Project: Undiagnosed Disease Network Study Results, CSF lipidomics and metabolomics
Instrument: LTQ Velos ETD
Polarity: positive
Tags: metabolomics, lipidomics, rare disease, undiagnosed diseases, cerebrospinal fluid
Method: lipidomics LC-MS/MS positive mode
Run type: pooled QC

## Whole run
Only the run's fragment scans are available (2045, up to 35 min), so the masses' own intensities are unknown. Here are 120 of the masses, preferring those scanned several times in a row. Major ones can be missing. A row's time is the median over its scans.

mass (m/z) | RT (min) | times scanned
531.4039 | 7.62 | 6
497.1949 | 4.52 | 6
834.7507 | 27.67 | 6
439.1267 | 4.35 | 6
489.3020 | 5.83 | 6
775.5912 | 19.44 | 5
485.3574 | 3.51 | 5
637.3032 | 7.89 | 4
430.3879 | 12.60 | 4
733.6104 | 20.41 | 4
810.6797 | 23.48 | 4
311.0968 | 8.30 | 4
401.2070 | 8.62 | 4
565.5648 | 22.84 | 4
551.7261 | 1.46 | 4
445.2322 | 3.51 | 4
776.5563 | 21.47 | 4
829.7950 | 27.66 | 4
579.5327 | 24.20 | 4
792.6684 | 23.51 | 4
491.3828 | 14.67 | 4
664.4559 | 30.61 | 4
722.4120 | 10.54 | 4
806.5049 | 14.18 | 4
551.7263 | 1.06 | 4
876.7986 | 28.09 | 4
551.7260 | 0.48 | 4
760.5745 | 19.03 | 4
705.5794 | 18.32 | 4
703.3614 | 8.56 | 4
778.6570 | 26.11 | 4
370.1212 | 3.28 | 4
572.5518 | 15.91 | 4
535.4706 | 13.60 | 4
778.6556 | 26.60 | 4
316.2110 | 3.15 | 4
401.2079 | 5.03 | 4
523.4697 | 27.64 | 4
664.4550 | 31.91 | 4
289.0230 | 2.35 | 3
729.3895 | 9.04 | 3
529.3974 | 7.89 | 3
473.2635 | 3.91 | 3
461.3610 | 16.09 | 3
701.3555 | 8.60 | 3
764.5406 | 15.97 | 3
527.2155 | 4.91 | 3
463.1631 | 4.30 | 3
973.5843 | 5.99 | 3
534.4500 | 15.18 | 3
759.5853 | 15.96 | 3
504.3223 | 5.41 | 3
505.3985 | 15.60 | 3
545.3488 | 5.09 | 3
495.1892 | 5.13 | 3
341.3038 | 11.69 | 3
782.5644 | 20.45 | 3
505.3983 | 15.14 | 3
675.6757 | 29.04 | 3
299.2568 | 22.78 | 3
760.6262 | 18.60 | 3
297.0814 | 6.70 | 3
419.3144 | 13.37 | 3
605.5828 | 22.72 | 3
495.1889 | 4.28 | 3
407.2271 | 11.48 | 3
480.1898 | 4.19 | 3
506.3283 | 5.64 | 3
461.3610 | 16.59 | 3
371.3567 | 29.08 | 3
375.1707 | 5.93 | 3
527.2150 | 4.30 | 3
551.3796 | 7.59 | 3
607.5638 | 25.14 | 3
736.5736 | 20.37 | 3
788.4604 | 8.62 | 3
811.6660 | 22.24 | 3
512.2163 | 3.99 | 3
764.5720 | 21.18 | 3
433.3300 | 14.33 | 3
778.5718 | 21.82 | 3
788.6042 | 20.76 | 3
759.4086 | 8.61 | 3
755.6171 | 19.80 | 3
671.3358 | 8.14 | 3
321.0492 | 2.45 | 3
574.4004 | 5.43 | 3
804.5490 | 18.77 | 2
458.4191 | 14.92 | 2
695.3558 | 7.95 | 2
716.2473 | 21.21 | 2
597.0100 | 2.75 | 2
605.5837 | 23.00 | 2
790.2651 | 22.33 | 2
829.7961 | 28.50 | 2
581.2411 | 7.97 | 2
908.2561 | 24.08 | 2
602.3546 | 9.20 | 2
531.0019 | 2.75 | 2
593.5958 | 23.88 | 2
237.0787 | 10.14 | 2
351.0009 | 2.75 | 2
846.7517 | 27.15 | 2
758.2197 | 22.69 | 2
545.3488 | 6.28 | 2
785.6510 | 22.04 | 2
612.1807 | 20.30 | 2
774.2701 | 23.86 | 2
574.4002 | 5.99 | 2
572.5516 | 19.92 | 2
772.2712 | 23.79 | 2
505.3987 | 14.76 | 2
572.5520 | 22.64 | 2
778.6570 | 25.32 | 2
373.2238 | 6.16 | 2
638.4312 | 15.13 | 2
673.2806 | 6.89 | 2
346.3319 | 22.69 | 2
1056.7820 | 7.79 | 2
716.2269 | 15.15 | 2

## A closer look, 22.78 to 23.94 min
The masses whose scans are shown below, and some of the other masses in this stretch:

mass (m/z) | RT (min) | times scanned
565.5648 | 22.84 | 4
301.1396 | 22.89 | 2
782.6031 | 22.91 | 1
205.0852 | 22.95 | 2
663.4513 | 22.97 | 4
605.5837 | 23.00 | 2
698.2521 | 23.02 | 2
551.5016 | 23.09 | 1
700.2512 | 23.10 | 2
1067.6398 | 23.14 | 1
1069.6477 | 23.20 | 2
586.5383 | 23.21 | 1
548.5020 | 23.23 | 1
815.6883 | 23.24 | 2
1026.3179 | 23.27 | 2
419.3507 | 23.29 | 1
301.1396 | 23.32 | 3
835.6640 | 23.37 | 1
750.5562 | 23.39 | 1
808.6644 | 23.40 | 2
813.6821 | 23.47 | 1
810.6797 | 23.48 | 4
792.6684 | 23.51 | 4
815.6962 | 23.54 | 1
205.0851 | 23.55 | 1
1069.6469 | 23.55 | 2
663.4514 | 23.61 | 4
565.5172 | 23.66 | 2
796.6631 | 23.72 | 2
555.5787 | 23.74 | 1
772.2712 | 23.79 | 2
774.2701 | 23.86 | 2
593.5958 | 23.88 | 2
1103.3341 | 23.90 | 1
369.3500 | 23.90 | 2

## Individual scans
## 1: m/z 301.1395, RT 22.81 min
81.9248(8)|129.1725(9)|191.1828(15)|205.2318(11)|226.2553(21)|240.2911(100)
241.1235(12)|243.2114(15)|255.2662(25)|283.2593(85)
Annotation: Tentative composition C16H22NaO4+. This ion alone may not settle the call.

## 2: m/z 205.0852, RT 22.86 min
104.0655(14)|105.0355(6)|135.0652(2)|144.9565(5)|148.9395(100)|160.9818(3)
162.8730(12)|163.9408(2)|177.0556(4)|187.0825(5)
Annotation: Tentative composition C12H13O3+. This scan alone may not settle the call. Much of the strong signal is not assigned to this ion.

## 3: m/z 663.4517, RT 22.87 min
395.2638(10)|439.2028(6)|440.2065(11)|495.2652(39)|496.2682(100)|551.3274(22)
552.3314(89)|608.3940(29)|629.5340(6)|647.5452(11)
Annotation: Tentatively Tris(2,4-di-tert-butylphenyl)phosphate, CC(C)(C)c1ccc(OP(=O)(Oc2ccc(C(C)(C)C)cc2C(C)(C)C)Oc2ccc(C(C)(C)C)cc2C(C)(C)C)c(C(C)(C)C)c1 (C42H63O4P, [M+H]+).

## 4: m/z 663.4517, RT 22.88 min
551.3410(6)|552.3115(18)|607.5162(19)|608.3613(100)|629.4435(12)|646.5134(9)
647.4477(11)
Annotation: Composition C42H64O4P+; not identified further. This scan alone may not settle the call. Much of the strong signal is not assigned to this ion.

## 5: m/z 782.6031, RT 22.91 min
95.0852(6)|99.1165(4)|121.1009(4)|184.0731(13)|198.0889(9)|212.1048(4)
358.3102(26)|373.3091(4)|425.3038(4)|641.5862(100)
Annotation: Composition C45H85NO7P+; not identified further. Likely class: Glycerophospholipids.
Fragment ions:
m/z 641.5862 C43H77O3+ (loss of C2H8NO4P)
m/z 358.3102 C24H40NO+
m/z 198.0889 C6H17NO4P+
m/z 184.0731 C5H15NO4P+
m/z 121.1009 C9H13+
m/z 99.1165 C7H15+
m/z 95.0852 C7H11+

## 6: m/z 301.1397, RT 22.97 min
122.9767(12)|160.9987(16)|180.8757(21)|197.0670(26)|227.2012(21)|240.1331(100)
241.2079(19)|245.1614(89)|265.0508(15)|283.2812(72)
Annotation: Composition C16H22NaO4+; not identified further. This ion alone may not settle the call.

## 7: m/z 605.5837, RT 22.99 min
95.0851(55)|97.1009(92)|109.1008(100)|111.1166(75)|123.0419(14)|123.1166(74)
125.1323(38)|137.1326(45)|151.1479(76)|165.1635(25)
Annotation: Candidate ion formulas, none certain: C40H77O3+ 0.55. Top candidate: [M+H]+ of C40H76O3. Assuming C40H77O3+: peaks explained: 165.1635 C12H21+, 151.1479 C11H19+, 137.1326 C10H17+, 125.1323 C9H17+, 123.1166 C9H15+, 111.1166 C8H15+, 109.1008 C8H13+, 97.1009 C7H13+, 95.0851 C7H11+. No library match.

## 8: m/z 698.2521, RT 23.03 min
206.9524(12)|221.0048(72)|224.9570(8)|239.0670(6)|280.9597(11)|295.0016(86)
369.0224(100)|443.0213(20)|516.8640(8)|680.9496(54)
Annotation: Likely siloxane background ion. This scan alone may not settle the call.

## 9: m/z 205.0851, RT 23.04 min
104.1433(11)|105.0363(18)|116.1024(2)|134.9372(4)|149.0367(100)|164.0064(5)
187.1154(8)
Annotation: Tentative composition C12H13O3+. This scan alone may not settle the call. Much of the strong signal is not assigned to this ion.

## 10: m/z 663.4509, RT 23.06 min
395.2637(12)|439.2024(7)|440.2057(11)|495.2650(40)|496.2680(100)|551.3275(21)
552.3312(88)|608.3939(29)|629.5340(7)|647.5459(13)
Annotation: Tentatively Tris(2,4-di-tert-butylphenyl)phosphate, CC(C)(C)c1ccc(OP(=O)(Oc2ccc(C(C)(C)C)cc2C(C)(C)C)Oc2ccc(C(C)(C)C)cc2C(C)(C)C)c(C(C)(C)C)c1 (C42H63O4P, [M+H]+).

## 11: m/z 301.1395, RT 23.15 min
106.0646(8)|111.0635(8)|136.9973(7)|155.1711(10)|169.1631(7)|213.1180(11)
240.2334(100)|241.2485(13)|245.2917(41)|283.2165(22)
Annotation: Tentative composition C16H22NaO4+. This ion alone may not settle the call.

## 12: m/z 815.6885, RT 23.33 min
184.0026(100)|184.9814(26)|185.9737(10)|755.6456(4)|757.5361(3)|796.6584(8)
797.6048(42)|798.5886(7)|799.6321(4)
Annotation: Tentative composition C47H94N2O6P+. The selected precursor is its M+2 isotope peak.

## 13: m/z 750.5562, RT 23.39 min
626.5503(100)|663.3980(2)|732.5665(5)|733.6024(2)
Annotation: Candidate ion formulas, none certain: C47H77NO4P+ 0.09. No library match.

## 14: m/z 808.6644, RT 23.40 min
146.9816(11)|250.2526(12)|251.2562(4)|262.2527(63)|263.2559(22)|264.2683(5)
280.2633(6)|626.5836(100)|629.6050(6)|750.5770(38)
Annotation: Ion C48H90NO8+, likely [M+H]+ of C48H89NO8; structure open. Likely class: Sphingolipids.
Fragment ions:
m/z 629.6050 C39H81O5+ (loss of C9H9NO3)
m/z 280.2633 C18H34NO+
m/z 264.2683 C18H34N+
m/z 262.2527 C18H32N+
m/z 250.2526 C17H32N+

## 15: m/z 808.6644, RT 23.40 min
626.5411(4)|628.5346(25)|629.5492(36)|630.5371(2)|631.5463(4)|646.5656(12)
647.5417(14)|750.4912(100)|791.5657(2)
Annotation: Composition C48H90NO8+; not identified further. This scan alone may not settle the call. Much of the strong signal is not assigned to this ion.

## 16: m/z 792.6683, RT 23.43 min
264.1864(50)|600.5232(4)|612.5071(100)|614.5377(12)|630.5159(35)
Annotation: Composition C48H90NO7+; not identified further. This scan alone may not settle the call. Much of the strong signal is not assigned to this ion.

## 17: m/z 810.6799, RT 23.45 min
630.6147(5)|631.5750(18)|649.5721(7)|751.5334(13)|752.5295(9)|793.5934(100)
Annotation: Tentative composition C48H92NO8+. Much of the strong signal is not assigned to this ion.

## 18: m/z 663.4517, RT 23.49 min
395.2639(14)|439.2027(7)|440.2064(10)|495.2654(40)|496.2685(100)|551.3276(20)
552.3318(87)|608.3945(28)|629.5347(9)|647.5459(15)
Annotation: Tentatively Tris(2,4-di-tert-butylphenyl)phosphate, CC(C)(C)c1ccc(OP(=O)(Oc2ccc(C(C)(C)C)cc2C(C)(C)C)Oc2ccc(C(C)(C)C)cc2C(C)(C)C)c(C(C)(C)C)c1 (C42H63O4P, [M+H]+).

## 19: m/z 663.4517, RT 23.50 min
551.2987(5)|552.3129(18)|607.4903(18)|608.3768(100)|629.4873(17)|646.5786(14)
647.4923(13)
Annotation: Composition C42H64O4P+; not identified further. This scan alone may not settle the call. Much of the strong signal is not assigned to this ion.

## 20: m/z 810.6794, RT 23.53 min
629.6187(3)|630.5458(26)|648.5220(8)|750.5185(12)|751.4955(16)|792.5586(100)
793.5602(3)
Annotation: Tentative composition C48H92NO8+. This scan alone may not settle the call. Much of the strong signal is not assigned to this ion.

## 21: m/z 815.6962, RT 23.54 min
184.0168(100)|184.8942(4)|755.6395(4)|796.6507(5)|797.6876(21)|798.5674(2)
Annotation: Composition C47H96N2O6P+; not identified further. This scan alone may not settle the call.

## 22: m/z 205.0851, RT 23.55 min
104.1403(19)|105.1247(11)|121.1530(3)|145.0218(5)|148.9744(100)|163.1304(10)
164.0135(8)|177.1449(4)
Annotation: Composition C12H13O3+; not identified further. This scan alone may not settle the call. Much of the strong signal is not assigned to this ion.

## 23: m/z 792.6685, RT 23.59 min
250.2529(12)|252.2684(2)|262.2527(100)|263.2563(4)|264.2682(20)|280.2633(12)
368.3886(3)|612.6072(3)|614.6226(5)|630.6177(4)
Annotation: Tentatively the lipid HexCer 42:2;O2 (C48H91NO8, [M+H-H2O]+).
Fragment ions:
m/z 614.6226 C42H80NO+ (loss of C6H10O6)
m/z 280.2633 C18H34NO+
m/z 264.2682 C18H34N+
m/z 262.2527 C18H32N+
m/z 250.2529 C17H32N+

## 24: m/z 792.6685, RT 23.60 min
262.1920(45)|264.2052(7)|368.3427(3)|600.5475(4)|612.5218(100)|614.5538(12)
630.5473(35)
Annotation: Composition C48H90NO7+; not identified further. This scan alone may not settle the call.

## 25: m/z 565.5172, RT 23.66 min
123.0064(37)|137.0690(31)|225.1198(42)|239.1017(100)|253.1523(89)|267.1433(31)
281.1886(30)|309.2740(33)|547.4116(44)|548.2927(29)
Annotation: Composition C36H69O4+; not identified further. This scan alone may not settle the call.

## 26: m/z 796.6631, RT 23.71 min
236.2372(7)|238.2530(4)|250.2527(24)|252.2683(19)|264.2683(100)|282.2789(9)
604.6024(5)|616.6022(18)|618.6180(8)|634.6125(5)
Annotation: The fragments point to hexosylceramide: HexCer 18:1;O2/23:1, C47H89NO8, [M+H]+.
Fragment ions:
m/z 634.6125 C41H80NO3+ (loss of C6H10O5)
m/z 618.6180 C41H80NO2+ (loss of C6H10O6)
m/z 616.6022 C41H78NO2+ (loss of C6H12O6)
m/z 604.6024 C40H78NO2+ (loss of C7H12O6)
m/z 282.2789 C18H36NO+
m/z 264.2683 C18H34N+
m/z 252.2683 C17H34N+
m/z 250.2527 C17H32N+
m/z 238.2530 C16H32N+
m/z 236.2372 C16H30N+

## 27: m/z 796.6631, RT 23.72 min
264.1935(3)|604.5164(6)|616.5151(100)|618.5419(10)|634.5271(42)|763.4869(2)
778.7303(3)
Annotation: Ion C47H90NO8+, likely [M+H]+ of C47H89NO8; structure open. Likely class: Sphingolipids. This scan alone may not settle the call.
Fragment ions:
m/z 616.5151 C35H70NO7+ (loss of C12H20O)

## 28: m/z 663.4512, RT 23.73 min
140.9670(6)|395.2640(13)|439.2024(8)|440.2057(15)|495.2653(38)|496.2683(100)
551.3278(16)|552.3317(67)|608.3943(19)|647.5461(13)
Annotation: Tentatively Tris(2,4-di-tert-butylphenyl)phosphate, CC(C)(C)c1ccc(OP(=O)(Oc2ccc(C(C)(C)C)cc2C(C)(C)C)Oc2ccc(C(C)(C)C)cc2C(C)(C)C)c(C(C)(C)C)c1 (C42H63O4P, [M+H]+). Much of the strong signal is not assigned to this ion.

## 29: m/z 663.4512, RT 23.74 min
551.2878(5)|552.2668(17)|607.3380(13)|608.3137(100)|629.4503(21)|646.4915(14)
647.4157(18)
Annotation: Composition C42H64O4P+; not identified further. This scan alone may not settle the call. Much of the strong signal is not assigned to this ion.

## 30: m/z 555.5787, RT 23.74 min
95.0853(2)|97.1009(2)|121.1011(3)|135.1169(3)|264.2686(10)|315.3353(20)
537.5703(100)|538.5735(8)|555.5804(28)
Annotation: Mass differences fit H2O to 537.5703. Candidate ion formulas, none certain: C35H75N2O2+ 0.54. Top candidate: [M+H]+ of C35H74N2O2. Assuming C35H75N2O2+: fragments: 537.5703 C35H73N2O+, 315.3353 C19H43N2O+, 264.2686 C18H34N+. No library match.

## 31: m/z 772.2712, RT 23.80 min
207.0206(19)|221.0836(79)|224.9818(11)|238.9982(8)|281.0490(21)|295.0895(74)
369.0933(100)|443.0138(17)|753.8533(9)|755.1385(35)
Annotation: Likely siloxane background ion. This scan alone may not settle the call.

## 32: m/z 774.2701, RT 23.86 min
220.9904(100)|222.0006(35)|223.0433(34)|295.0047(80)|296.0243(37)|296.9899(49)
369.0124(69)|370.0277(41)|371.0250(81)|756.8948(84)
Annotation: Likely siloxane background ion. This scan alone may not settle the call.

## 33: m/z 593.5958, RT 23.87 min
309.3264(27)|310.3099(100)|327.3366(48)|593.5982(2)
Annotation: Likely CCCCCCCCCCCCCCCCCC(=O)NCCNC(=O)CCCCCCCCCCCCCCCCC or a close isomer (C38H76N2O2, [M+H]+). Likely class: Fatty Acyls.
Fragment ions:
m/z 593.5982 precursor
m/z 327.3366 C20H43N2O+
m/z 310.3099 C20H40NO+
m/z 309.3264 C20H41N2+

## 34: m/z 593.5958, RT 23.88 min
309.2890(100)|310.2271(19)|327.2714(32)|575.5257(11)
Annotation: Likely CCCCCCCCCCCCCCCCCC(=O)NCCNC(=O)CCCCCCCCCCCCCCCCC or a close isomer (C38H76N2O2, [M+H]+). Likely class: Fatty Acyls. This scan alone may not settle the call.
Fragment ions:
m/z 309.2890 C19H37N2O+

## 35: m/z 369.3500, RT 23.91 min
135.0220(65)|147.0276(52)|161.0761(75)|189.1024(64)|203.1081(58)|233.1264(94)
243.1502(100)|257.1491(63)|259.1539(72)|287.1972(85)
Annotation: Composition C27H45+; not identified further. This scan alone may not settle the call. Much of the strong signal is not assigned to this ion.

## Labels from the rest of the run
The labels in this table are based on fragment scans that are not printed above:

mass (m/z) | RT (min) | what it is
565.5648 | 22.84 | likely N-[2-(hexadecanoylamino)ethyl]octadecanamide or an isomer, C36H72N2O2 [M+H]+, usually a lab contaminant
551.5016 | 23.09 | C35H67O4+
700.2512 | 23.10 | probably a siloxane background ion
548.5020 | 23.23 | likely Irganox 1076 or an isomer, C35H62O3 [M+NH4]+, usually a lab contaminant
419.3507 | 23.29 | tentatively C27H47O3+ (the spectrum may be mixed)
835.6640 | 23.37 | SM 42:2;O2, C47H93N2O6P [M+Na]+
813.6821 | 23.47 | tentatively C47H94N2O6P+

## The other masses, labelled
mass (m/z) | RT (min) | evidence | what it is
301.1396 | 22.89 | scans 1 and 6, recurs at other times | tentatively C16H22NaO4+ (perhaps background, or a peak's tail)
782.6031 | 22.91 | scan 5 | C45H85NO7P+
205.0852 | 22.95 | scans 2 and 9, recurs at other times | tentatively C12H13O3+ (the spectrum may be mixed) (perhaps background, or a peak's tail)
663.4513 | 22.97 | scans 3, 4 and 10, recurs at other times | tentatively Tris(2,4-di-tert-butylphenyl)phosphate, C42H63O4P [M+H]+, usually a lab contaminant (perhaps background, or a peak's tail)
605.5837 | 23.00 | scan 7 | unknown
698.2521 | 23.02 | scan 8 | probably a siloxane background ion
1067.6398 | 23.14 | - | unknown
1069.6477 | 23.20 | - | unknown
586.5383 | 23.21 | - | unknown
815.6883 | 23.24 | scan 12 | perhaps an isotope peak of C47H94N2O6P+
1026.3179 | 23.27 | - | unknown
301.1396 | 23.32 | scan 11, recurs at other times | tentatively C16H22NaO4+ (perhaps background, or a peak's tail)
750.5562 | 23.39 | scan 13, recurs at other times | unknown (perhaps background, or a peak's tail)
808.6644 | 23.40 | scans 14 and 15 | probably C48H89NO8 [M+H]+
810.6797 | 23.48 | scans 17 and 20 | tentatively C48H92NO8+ (the spectrum may be mixed)
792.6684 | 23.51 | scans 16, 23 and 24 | tentatively HexCer 42:2;O2, C48H91NO8 [M+H-H2O]+
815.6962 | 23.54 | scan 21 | probably C47H96N2O6P+
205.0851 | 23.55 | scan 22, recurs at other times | probably C12H13O3+ (the spectrum may be mixed) (perhaps background, or a peak's tail)
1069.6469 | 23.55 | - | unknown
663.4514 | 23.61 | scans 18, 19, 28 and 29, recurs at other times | tentatively Tris(2,4-di-tert-butylphenyl)phosphate, C42H63O4P [M+H]+, usually a lab contaminant (perhaps background, or a peak's tail)
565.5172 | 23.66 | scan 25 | probably C36H69O4+
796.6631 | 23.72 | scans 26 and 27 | HexCer 18:1;O2/23:1, C47H89NO8 [M+H]+
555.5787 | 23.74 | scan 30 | unknown
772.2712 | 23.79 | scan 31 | probably a siloxane background ion
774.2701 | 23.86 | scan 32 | probably a siloxane background ion
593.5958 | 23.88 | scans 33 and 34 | likely CCCCCCCCCCCCCCCCCC(=O)NCCNC(=O)CCCCCCCCCCCCCCCCC or an isomer, C38H76N2O2 [M+H]+, usually a lab contaminant
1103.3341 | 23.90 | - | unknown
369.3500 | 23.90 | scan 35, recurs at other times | probably C27H45+ (the spectrum may be mixed) (perhaps background, or a peak's tail)